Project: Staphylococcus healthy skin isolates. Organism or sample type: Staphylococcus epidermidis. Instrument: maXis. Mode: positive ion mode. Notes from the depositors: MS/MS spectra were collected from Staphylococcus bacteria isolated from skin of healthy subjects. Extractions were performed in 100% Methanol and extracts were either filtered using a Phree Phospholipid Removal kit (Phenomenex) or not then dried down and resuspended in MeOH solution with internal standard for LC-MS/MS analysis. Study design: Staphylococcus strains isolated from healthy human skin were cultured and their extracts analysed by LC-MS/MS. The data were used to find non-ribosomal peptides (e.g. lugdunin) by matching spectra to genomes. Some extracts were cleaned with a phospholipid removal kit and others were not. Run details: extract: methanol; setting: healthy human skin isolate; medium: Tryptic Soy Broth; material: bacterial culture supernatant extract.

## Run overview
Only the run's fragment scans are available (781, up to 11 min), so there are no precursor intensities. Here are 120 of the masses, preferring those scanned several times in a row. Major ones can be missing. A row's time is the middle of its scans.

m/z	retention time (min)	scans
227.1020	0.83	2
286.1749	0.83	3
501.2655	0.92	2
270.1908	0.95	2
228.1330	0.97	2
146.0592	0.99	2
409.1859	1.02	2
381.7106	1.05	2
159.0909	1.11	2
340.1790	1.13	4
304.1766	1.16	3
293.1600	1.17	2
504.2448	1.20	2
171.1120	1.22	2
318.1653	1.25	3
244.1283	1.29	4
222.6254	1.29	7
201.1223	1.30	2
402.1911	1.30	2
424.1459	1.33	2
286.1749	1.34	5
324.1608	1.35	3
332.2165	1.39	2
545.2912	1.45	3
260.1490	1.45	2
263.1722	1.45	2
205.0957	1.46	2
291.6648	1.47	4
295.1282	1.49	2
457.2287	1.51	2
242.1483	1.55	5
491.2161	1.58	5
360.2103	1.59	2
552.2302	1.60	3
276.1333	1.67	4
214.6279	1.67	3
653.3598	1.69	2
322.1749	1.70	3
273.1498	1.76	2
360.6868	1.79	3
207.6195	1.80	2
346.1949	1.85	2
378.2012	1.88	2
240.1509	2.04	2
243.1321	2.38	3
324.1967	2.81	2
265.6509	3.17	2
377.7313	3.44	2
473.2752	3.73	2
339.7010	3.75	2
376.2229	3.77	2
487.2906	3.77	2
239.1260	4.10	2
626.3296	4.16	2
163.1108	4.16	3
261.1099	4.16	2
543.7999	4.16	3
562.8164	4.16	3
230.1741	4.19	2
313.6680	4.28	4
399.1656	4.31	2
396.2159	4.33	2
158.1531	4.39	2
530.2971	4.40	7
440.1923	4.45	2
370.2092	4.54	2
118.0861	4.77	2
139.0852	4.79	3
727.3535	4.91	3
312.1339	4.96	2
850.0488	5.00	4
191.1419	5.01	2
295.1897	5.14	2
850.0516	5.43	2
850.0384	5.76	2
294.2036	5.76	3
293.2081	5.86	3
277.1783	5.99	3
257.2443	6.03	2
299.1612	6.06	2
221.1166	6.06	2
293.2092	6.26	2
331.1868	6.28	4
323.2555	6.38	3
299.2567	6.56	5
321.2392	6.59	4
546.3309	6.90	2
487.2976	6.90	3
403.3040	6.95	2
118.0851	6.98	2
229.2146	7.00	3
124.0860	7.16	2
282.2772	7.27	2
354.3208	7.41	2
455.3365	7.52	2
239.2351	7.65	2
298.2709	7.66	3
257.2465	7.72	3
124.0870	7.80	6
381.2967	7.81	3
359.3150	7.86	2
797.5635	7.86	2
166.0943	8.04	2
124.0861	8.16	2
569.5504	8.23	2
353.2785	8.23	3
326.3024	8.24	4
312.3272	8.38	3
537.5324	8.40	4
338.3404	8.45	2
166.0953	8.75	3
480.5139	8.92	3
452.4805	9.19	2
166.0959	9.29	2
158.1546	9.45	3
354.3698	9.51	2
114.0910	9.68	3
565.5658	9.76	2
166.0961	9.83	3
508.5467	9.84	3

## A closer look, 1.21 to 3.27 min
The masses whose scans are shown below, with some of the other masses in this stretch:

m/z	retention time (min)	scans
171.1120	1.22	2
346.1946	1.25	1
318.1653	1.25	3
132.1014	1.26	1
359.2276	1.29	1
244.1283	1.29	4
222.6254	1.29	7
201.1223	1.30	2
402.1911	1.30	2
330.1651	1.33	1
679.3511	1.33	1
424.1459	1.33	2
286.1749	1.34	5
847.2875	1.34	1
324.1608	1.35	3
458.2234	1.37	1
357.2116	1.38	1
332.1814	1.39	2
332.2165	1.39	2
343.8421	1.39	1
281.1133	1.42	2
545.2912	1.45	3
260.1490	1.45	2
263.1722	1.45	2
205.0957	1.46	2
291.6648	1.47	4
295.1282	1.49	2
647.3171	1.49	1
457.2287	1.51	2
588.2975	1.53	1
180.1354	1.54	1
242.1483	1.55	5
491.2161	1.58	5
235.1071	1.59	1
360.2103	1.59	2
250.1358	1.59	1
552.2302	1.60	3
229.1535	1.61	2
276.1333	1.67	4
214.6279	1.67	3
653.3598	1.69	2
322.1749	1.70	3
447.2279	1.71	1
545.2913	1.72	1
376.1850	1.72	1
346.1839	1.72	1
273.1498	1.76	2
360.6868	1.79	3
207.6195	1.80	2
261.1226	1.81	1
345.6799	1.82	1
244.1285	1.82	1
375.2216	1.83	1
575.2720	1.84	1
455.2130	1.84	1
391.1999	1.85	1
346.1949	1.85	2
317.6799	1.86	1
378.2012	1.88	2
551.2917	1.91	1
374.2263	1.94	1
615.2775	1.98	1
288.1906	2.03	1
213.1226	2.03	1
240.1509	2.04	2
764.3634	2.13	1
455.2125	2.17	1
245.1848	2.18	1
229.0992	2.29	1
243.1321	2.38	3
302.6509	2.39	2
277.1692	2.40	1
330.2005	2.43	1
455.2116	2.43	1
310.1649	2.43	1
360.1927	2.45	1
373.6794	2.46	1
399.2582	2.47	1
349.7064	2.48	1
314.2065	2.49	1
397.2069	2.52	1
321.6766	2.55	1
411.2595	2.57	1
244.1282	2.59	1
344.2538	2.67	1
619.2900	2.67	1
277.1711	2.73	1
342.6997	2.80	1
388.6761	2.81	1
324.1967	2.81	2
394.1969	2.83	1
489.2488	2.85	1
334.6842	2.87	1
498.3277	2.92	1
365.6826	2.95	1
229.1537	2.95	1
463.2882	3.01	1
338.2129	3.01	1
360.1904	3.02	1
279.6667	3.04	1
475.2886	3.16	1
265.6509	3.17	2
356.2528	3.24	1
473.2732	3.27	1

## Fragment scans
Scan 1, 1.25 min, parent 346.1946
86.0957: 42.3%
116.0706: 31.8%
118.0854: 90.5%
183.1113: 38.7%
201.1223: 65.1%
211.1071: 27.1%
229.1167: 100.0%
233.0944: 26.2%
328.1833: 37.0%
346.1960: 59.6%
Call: [M+H]+ of C15H27N3O6; a weak lead is Glu-Val-Val, CC(C)C(NC(=O)C(NC(=O)C(N)CCC(=O)O)C(C)C)C(=O)O or something close to it. Estimated probability 0.51.
Fragment ions: m/z 346.1960 C15H28N3O6+ (precursor) | m/z 328.1833 C15H26N3O5+ (H2O lost) | m/z 233.0944 C12H13N2O3+ | m/z 229.1167 C10H17N2O4+ | m/z 211.1071 C10H15N2O3+ | m/z 201.1223 C9H17N2O3+ | m/z 183.1113 C9H15N2O2+ | m/z 118.0854 C5H12NO2+ | m/z 116.0706 C5H10NO2+ | m/z 86.0957 C5H12N+
Possible structures for C15H27N3O6 [M+H]+ (probability): Glu-Val-Val, CC(C)C(NC(=O)C(NC(=O)C(N)CCC(=O)O)C(C)C)C(=O)O: 36% | none of these: 64%

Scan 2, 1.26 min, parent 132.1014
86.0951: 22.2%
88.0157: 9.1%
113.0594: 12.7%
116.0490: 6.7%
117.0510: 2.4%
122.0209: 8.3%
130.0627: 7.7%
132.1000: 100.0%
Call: C6H14NO2+; most likely C6H13NO2 as [M+H]+. No structure assigned.

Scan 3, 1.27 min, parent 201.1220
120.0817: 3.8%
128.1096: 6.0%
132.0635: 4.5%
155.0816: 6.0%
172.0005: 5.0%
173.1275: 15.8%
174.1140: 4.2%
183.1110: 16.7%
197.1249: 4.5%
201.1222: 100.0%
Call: Best ion formula, uncertain: C9H17N2O3+. This scan alone may not settle the call. Estimated probability 0.75.
Fragment ions: m/z 201.1222 C9H17N2O3+ (precursor) | m/z 183.1110 C9H15N2O2+ (H2O lost) | m/z 174.1140 C8H16NO3+ (HCN lost) | m/z 173.1275 C8H17N2O2+ (CO lost) | m/z 155.0816 C7H11N2O2+ (C2H6O lost) | m/z 132.0635 C5H10NO3+ (C4H7N lost) | m/z 120.0817 C8H10N+
Possible structures for C9H16N2O3 [M+H]+ (probability): CC(C)CC1N=C(O)C(CO)N=C1O: 9% | Cyclo-(Ile-Ser), CCC(C)C1NC(=O)C(CO)NC1=O: 8% | CC(C)CC1NC(C)(C(=O)O)NC1=O: 6% | none of these: 77%

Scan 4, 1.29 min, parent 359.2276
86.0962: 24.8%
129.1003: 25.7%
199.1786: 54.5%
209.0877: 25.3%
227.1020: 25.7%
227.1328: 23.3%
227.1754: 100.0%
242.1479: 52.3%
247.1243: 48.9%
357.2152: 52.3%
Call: Fragments with one fitting formula: 86.0962 C5H12N+.

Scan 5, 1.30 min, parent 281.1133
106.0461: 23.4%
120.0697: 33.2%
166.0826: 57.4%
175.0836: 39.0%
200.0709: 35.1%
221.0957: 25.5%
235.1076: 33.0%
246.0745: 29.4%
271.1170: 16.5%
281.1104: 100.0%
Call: Composition C13H17N2O5+; not identified further. This scan alone may not settle the call.

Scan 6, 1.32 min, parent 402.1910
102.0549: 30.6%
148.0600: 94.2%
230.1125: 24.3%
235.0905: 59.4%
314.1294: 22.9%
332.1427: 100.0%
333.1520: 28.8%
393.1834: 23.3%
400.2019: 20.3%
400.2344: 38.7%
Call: Fragments with one fitting formula: 102.0549 C4H8NO2+.

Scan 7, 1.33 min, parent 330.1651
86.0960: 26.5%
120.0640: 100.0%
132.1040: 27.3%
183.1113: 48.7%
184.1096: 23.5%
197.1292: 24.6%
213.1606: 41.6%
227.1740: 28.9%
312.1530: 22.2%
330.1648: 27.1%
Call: Best ion formula, uncertain: C14H24N3O6+. This scan alone may not settle the call. Estimated probability 0.73.
Fragment ions: m/z 330.1648 C14H24N3O6+ (precursor) | m/z 312.1530 C14H22N3O5+ (H2O lost) | m/z 227.1740 C12H23N2O2+ | m/z 213.1606 C11H21N2O2+ | m/z 197.1292 C10H17N2O2+ | m/z 183.1113 C9H15N2O2+ | m/z 120.0640 C4H10NO3+ | m/z 86.0960 C5H12N+

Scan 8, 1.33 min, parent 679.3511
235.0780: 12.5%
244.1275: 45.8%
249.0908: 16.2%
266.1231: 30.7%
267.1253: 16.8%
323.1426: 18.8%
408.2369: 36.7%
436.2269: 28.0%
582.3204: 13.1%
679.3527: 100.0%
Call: Best ion formula, uncertain: C29H47N10O9+. This scan alone may not settle the call. Estimated probability 0.71.
Possible structures for C29H46N10O9 [M+H]+ (probability): CC(C)CC(NC(=O)CNC(=O)C(CCC(N)=O)NC(=O)C(N)Cc1cnc[nH]1)C(=O)N1CCCC1C(=O)NC(CCC(N)=O)C(=O)O: 24% | CC(NC(=O)C(NC(=O)C(Cc1cnc[nH]1)NC(=O)C(N)CCC(N)=O)C(C)C)C(=O)N1CCCC1C(=O)NC(CCC(N)=O)C(=O)O (in silico): 3% | none of these: 73%

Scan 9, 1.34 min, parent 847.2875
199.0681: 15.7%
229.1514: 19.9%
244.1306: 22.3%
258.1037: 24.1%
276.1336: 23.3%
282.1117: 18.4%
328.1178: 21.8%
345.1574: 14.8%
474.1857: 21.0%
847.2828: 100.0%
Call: Unknown.

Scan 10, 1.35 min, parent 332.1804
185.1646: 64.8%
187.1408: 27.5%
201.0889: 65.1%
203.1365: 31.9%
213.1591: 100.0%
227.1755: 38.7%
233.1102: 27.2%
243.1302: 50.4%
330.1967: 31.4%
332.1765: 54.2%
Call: Mass differences fit C5H7NO3 to 203.1365.

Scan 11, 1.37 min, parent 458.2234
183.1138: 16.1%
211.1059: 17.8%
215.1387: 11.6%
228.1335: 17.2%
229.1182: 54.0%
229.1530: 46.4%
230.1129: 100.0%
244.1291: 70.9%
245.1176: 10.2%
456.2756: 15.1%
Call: C19H32N5O8+; most likely C19H31N5O8 as [M+H]+. No structure assigned. Estimated probability 0.78.
Fragment ions: m/z 245.1176 C15H17O3+ | m/z 244.1291 C10H18N3O4+ | m/z 230.1129 C9H16N3O4+ | m/z 229.1530 C11H21N2O3+ | m/z 229.1182 C10H17N2O4+ | m/z 228.1335 C10H18N3O3+ | m/z 215.1387 C10H19N2O3+ | m/z 183.1138 C9H15N2O2+
Possible structures for C19H31N5O8 [M+H]+ (probability): CC(C)C(NC(=O)C(N)CCC(=O)O)C(=O)N1CCCC1C(=O)NC(CC(N)=O)C(=O)O (in silico): 16% | none of these: 84%

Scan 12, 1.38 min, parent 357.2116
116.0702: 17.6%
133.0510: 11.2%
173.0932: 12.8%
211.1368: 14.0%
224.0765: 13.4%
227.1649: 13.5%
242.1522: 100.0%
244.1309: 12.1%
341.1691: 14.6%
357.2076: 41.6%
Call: Fragments with one fitting formula: 116.0702 C5H10NO2+.

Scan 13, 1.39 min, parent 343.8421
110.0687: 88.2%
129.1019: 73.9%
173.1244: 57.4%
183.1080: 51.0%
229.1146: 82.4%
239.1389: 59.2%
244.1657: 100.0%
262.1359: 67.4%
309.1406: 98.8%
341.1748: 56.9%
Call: No confident match or formula.

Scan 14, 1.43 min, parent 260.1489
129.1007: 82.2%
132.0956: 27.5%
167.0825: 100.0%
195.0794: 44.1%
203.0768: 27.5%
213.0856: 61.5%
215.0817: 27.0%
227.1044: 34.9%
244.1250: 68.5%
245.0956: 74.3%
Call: Best ion formula, uncertain: C12H22NO5+. This scan alone may not settle the call. Some main peaks are unassigned, so the spectrum may be mixed.

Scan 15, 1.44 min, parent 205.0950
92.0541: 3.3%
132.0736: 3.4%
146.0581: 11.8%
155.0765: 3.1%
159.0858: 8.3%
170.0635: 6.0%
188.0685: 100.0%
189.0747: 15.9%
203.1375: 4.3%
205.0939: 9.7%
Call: [M+H]+ of C11H12N2O2, probably Tryptophan, NC(Cc1c[nH]c2ccccc12)C(=O)O. This scan alone may not settle the call. Estimated probability 0.72.
Fragment ions: m/z 188.0685 C11H10NO2+ (NH3 lost) | m/z 146.0581 C9H8NO+ (C2H5NO lost)
Possible structures for C11H12N2O2 [M+H]+ (probability): Tryptophan, NC(Cc1c[nH]c2ccccc12)C(=O)O: 72% | none of these: 28%

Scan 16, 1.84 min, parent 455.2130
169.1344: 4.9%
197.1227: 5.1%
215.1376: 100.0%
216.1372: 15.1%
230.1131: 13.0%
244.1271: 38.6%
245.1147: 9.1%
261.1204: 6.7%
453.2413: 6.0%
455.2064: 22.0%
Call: C20H31N4O8+; most likely C20H30N4O8 as [M+H]+. No structure assigned. Estimated probability 0.88.
Fragment ions: m/z 244.1271 C10H18N3O4+ | m/z 230.1131 C9H16N3O4+ | m/z 216.1372 C14H18NO+ | m/z 215.1376 C10H19N2O3+ | m/z 197.1227 C5H17N4O4+ | m/z 169.1344 C9H17N2O+
Possible structures (probability): CC(C)C(NC(=O)C1CCCN1C(=O)C(CCC(=O)O)NC(=O)C1CCC(=O)N1)C(=O)O as [M+H]+ (in silico): 16% | CC(C)C(NC(=O)C1CCCN1C(=O)C(CCC(=O)O)NC(=O)C(N)CCC(=O)O)C(=O)O as [M+H-H2O]+ (in silico): 3% | none of these: 81%

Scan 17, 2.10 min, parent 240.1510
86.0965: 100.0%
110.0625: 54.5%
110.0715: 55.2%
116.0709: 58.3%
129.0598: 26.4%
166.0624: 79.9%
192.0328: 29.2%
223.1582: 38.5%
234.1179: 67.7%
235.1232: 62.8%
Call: Fragments with one fitting formula: 86.0965 C5H12N+.

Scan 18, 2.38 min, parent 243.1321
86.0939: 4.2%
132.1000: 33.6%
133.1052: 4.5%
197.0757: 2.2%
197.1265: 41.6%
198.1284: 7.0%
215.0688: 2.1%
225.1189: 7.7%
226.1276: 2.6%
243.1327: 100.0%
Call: C11H19N2O4+; most likely C11H18N2O4 as [M+H]+. No structure assigned. This scan alone may not settle the call. Estimated probability 0.91.
Fragment ions: m/z 243.1327 C11H19N2O4+ (precursor) | m/z 197.1265 C10H17N2O2+ (CH2O2 lost) | m/z 132.1000 C6H14NO2+
Possible structures for C11H18N2O4 [M+H]+ (probability): Pyroglutamylleucine, CC(C)CC(NC(=O)C1CCC(=O)N1)C(=O)O: 29% | PyroglutamylIsoleucine, CCC(C)C(NC(=O)C1CCC(=O)N1)C(=O)O: 12% | 2-[(5-oxopyrrolidine-2-carbonyl)amino]hexanoic acid, CCCCC(NC(=O)C1CCC(=O)N1)C(=O)O: 6% | none of these: 53%

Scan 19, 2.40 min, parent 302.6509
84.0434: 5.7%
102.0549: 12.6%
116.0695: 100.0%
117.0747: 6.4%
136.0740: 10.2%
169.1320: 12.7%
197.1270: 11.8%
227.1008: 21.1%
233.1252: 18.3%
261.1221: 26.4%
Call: Fragments with one fitting formula: 102.0549 C4H8NO2+.

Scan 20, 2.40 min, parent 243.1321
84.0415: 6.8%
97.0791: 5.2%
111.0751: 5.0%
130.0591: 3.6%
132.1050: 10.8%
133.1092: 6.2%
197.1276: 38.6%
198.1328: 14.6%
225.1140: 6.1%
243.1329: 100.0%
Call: Composition C11H19N2O4+; not identified further. This scan alone may not settle the call.

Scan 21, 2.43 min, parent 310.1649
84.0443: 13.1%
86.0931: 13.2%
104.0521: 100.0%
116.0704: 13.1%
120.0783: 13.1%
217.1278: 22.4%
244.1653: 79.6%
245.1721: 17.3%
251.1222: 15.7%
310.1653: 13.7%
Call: Fragments with one fitting formula: 116.0704 C5H10NO2+.

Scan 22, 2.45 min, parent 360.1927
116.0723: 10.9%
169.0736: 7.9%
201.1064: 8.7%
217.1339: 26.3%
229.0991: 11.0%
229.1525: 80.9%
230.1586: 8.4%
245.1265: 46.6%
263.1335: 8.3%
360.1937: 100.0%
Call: [M+H]+ of C19H25N3O4; a weak lead is Pro-Phe-Pro, O=C(NC(Cc1ccccc1)C(=O)N1CCCC1C(=O)O)C1CCCN1 or something close to it. This scan alone may not settle the call. Estimated probability 0.61.
Fragment ions: m/z 360.1937 C19H26N3O4+ (precursor) | m/z 245.1265 C14H17N2O2+ | m/z 229.1525 C11H21N2O3+ | m/z 217.1339 C13H17N2O+ | m/z 116.0723 C5H10NO2+

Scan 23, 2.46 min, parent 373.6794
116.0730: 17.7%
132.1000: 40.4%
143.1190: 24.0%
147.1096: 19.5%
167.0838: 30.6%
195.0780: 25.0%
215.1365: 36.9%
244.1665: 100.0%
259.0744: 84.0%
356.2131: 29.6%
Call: Unassigned.

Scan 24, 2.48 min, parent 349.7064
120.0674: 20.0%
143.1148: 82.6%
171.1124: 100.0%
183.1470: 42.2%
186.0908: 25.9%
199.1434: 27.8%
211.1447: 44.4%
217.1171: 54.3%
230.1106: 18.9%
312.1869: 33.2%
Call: Unknown.

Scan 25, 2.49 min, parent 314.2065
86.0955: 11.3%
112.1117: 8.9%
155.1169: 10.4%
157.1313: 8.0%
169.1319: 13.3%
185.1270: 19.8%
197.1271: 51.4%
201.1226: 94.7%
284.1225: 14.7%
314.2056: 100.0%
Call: Composition C15H28N3O4+; not identified further. This scan alone may not settle the call. Estimated probability 0.94.
Fragment ions: m/z 314.2056 C15H28N3O4+ (precursor) | m/z 201.1226 C9H17N2O3+ | m/z 197.1271 C10H17N2O2+ | m/z 185.1270 C9H17N2O2+ | m/z 169.1319 C9H17N2O+ | m/z 155.1169 C8H15N2O+ | m/z 112.1117 C7H14N+ | m/z 86.0955 C5H12N+

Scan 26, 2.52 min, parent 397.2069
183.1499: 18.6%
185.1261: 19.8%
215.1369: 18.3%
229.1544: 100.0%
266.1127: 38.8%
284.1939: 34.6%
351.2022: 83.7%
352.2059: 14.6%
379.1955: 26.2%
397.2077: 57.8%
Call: C18H29N4O6+; most likely C18H28N4O6 as [M+H]+. No structure assigned. Estimated probability 0.86.
Fragment ions: m/z 397.2077 C18H29N4O6+ (precursor) | m/z 379.1955 C18H27N4O5+ (H2O lost) | m/z 351.2022 C17H27N4O4+ (CH2O2 lost) | m/z 284.1939 C14H26N3O3+ | m/z 266.1127 C12H16N3O4+ | m/z 229.1544 C11H21N2O3+ | m/z 215.1369 C10H19N2O3+ | m/z 185.1261 C9H17N2O2+ | m/z 183.1499 C10H19N2O+
Possible structures for C18H28N4O6 [M+H]+ (probability): CCC(C)C(NC(=O)C1CCCN1C(=O)CNC(=O)C1CCC(=O)N1)C(=O)O (in silico): 6% | CC(C)CC(NC(=O)C1CCCN1C(=O)CNC(=O)C1CCC(=O)N1)C(=O)O (in silico): 4% | none of these: 90%

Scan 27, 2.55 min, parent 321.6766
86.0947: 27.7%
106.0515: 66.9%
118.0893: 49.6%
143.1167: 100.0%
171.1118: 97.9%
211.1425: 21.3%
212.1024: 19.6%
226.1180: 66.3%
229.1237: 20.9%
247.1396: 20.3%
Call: Fragments with one fitting formula: 86.0947 C5H12N+.

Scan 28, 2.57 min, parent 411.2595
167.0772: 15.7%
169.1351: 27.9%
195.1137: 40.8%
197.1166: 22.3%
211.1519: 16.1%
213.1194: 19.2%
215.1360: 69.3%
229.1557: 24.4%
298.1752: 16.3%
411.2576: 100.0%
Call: C20H35N4O5+; most likely C20H34N4O5 as [M+H]+. No structure assigned. This scan alone may not settle the call. Estimated probability 0.85.
Fragment ions: m/z 411.2576 C20H35N4O5+ (precursor) | m/z 298.1752 C14H24N3O4+ | m/z 213.1194 C5H17N4O5+ | m/z 197.1166 C11H17O3+ | m/z 195.1137 C10H15N2O2+ | m/z 169.1351 C9H17N2O+

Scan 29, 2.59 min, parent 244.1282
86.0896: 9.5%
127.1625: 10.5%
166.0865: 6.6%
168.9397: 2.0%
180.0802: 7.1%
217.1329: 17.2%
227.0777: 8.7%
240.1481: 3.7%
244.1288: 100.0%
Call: Best ion formula, uncertain: C10H18N3O4+. This scan alone may not settle the call.

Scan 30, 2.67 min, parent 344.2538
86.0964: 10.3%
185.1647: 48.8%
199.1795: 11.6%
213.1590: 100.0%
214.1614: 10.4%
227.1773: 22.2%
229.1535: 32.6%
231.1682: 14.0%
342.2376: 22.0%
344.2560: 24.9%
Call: [M+H]+ of C17H33N3O4; a weak lead is Ile-Val-Leu, CCC(C)C(N)C(=O)NC(C(=O)NC(CC(C)C)C(=O)O)C(C)C or something close to it. Estimated probability 0.50. Likely class: Polypeptides.
Fragment ions: m/z 344.2560 C17H34N3O4+ (precursor) | m/z 231.1682 C11H23N2O3+ | m/z 229.1535 C11H21N2O3+ | m/z 227.1773 C12H23N2O2+ | m/z 213.1590 C11H21N2O2+ | m/z 199.1795 C11H23N2O+ | m/z 185.1647 C10H21N2O+ | m/z 86.0964 C5H12N+

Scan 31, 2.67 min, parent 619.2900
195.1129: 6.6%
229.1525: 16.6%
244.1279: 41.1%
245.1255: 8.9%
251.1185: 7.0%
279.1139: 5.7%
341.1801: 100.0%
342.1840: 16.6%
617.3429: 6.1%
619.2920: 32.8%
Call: C29H43N6O7S+; most likely C29H42N6O7S as [M+H]+. No structure assigned. Estimated probability 0.86.
Fragment ions: m/z 619.2920 C29H43N6O7S+ (precursor) | m/z 244.1279 C10H18N3O4+ | m/z 229.1525 C11H21N2O3+ | m/z 195.1129 C10H15N2O2+
Possible structures for C29H42N6O7S [M+H]+ (probability): CSCCC(N)C(=O)NC(Cc1ccccc1)C(=O)N1CCCC1C(=O)N1CCCC1C(=O)NC(CCC(N)=O)C(=O)O (in silico): 16% | CSCCC(NC(=O)C(N)Cc1ccccc1)C(=O)N1CCCC1C(=O)N1CCCC1C(=O)NC(CCC(N)=O)C(=O)O (in silico): 4% | none of these: 80%

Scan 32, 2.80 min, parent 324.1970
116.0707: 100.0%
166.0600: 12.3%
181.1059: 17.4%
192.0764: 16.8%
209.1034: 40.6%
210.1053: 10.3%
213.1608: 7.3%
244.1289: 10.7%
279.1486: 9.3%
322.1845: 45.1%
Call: Fragments with one fitting formula: 116.0707 C5H10NO2+.

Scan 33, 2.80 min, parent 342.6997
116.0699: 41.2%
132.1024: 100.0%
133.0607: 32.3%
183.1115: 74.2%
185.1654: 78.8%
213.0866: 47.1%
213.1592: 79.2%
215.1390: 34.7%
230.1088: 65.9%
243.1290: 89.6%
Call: Fragments with one fitting formula: 116.0699 C5H10NO2+.

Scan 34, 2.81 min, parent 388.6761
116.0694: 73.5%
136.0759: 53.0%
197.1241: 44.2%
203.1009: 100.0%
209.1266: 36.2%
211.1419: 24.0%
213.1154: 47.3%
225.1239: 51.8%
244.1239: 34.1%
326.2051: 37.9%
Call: Fragments with one fitting formula: 116.0694 C5H10NO2+.

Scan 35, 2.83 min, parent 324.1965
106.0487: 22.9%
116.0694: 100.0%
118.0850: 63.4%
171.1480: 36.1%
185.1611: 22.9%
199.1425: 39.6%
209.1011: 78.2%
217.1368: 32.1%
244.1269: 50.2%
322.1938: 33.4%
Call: Fragments with one fitting formula: 118.0850 C5H12NO2+, 116.0694 C5H10NO2+, 106.0487 C3H8NO3+.

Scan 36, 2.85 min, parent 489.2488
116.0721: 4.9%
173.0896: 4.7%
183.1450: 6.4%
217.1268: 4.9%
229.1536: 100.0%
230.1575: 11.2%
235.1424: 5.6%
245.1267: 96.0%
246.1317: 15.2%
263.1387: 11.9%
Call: Best ion formula, uncertain: C28H33N4O4+. Estimated probability 0.56.
Fragment ions: m/z 263.1387 C14H19N2O3+ | m/z 229.1536 C11H21N2O3+ | m/z 217.1268 C8H17N4O3+ | m/z 116.0721 C5H10NO2+

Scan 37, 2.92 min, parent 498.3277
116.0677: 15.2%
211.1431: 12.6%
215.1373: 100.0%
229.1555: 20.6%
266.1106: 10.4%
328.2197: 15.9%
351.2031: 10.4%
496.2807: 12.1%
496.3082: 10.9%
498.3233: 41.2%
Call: C24H44N5O6+; most likely C24H43N5O6 as [M+H]+. No structure assigned. This scan alone may not settle the call. Estimated probability 0.71.
Fragment ions: m/z 498.3233 C24H44N5O6+ (precursor) | m/z 229.1555 C11H21N2O3+ | m/z 211.1431 C11H19N2O2+

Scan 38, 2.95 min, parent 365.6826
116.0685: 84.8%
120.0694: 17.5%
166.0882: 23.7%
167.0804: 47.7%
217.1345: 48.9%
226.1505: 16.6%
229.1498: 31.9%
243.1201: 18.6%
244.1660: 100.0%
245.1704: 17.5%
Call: Fragments with one fitting formula: 116.0685 C5H10NO2+.

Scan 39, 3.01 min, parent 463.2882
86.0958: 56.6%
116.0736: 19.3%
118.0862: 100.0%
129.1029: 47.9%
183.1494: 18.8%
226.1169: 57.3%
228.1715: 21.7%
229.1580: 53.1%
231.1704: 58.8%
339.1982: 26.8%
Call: Best ion formula, uncertain: C22H40N4NaO5+. This ion alone may not settle the call. Estimated probability 0.71.
Fragment ions: m/z 183.1494 C10H19N2O+ | m/z 129.1029 C6H13N2O+ | m/z 118.0862 C5H12NO2+ | m/z 86.0958 C5H12N+

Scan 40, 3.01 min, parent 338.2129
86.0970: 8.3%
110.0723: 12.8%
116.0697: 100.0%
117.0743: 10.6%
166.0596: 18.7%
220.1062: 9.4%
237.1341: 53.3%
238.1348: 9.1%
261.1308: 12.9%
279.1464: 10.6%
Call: Fragments with one fitting formula: 116.0697 C5H10NO2+, 86.0970 C5H12N+.

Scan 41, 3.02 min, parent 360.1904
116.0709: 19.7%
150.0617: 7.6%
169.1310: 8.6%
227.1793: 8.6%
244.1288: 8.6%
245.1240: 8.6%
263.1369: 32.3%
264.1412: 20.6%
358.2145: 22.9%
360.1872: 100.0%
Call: Fragments with one fitting formula: 116.0709 C5H10NO2+.

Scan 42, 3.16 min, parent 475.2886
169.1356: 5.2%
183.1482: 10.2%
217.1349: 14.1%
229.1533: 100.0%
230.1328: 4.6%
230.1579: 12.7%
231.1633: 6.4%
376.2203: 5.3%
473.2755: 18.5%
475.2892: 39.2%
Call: Best ion formula, uncertain: C23H40N4NaO5+. This ion alone may not settle the call. Estimated probability 0.71.
Fragment ions: m/z 475.2892 C23H40N4NaO5+ (precursor) | m/z 217.1349 C13H17N2O+

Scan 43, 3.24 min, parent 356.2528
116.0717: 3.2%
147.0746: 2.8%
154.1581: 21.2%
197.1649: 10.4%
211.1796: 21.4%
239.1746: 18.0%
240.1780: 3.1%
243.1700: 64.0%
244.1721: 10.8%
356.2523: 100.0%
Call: C18H34N3O4+; most likely C18H33N3O4 as [M+H]+. No structure assigned. This scan alone may not settle the call. Estimated probability 0.75.
Fragment ions: m/z 356.2523 C18H34N3O4+ (precursor) | m/z 243.1700 C12H23N2O3+ | m/z 239.1746 C13H23N2O2+ | m/z 211.1796 C12H23N2O+ | m/z 197.1649 C11H21N2O+ | m/z 154.1581 C10H20N+ | m/z 147.0746 C5H11N2O3+ | m/z 116.0717 C5H10NO2+

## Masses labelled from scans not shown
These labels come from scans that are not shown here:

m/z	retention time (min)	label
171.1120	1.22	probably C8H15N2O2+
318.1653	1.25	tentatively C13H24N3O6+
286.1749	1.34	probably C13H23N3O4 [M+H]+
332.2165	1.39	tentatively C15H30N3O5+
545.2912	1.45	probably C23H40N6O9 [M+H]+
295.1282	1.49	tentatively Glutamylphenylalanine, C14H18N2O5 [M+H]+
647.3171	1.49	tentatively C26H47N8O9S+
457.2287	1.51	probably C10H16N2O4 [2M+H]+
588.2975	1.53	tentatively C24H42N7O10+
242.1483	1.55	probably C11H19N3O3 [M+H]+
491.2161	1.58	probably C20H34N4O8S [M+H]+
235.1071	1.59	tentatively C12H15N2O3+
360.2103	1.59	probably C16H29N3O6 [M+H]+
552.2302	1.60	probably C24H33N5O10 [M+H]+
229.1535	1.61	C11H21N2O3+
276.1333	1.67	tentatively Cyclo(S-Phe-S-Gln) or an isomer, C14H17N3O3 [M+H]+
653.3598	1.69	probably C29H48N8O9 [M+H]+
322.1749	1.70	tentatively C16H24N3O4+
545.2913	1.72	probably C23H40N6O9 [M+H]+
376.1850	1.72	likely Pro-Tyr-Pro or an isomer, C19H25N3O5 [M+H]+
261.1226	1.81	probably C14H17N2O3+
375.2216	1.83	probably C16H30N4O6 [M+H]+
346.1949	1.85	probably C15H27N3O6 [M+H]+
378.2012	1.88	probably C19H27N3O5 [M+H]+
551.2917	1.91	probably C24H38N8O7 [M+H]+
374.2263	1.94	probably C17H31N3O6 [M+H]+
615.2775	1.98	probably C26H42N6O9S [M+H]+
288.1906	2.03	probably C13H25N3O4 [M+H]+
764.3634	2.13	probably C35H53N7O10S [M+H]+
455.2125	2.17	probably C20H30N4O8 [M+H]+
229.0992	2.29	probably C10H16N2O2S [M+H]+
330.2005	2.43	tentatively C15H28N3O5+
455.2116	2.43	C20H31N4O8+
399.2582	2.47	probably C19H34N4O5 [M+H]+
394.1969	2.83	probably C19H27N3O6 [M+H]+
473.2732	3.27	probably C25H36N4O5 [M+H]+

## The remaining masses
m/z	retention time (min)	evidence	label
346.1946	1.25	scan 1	tentatively Glu-Val-Val or an isomer, C15H27N3O6 [M+H]+
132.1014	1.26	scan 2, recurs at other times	probably C6H13NO2 [M+H]+ (perhaps background, or a peak's tail)
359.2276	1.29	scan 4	no label
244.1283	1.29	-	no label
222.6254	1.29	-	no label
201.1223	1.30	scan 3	tentatively C9H17N2O3+
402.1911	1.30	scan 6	no label
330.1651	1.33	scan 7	tentatively C14H24N3O6+
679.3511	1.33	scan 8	tentatively C29H47N10O9+
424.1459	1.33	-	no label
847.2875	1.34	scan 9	no label
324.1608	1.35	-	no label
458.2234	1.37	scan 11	probably C19H31N5O8 [M+H]+
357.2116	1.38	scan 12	no label
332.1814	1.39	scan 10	no label
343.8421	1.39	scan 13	no label
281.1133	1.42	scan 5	probably C13H17N2O5+
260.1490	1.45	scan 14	tentatively C12H22NO5+ (the spectrum may be mixed)
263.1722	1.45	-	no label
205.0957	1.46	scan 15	likely Tryptophan, C11H12N2O2 [M+H]+
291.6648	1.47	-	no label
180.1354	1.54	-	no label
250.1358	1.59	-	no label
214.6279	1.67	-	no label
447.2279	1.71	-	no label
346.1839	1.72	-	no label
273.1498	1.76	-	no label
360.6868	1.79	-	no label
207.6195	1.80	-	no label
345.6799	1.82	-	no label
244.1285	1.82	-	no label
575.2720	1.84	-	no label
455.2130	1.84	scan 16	probably C20H30N4O8 [M+H]+
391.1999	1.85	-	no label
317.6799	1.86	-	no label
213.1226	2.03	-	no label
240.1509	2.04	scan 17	no label
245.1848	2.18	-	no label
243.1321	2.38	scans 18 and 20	probably C11H18N2O4 [M+H]+
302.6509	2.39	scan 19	no label
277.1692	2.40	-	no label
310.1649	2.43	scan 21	no label
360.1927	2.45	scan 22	tentatively Pro-Phe-Pro or an isomer, C19H25N3O4 [M+H]+
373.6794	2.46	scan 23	no label
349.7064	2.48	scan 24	no label
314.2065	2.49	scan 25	probably C15H28N3O4+
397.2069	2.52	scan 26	probably C18H28N4O6 [M+H]+
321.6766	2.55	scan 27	no label
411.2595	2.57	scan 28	probably C20H34N4O5 [M+H]+
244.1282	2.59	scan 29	tentatively C10H18N3O4+
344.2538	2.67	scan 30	tentatively Ile-Val-Leu or an isomer, C17H33N3O4 [M+H]+
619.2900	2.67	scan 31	probably C29H42N6O7S [M+H]+
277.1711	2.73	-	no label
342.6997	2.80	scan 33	no label
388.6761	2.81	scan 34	no label
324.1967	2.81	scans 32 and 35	no label
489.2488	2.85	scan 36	tentatively C28H33N4O4+
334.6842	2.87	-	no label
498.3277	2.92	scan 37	probably C24H43N5O6 [M+H]+
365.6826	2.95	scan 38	no label
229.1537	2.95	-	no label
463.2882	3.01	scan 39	tentatively C22H40N4NaO5+
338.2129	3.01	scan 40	no label
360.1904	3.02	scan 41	no label
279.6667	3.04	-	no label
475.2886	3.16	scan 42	tentatively C23H40N4NaO5+
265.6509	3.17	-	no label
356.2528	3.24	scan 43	probably C18H33N3O4 [M+H]+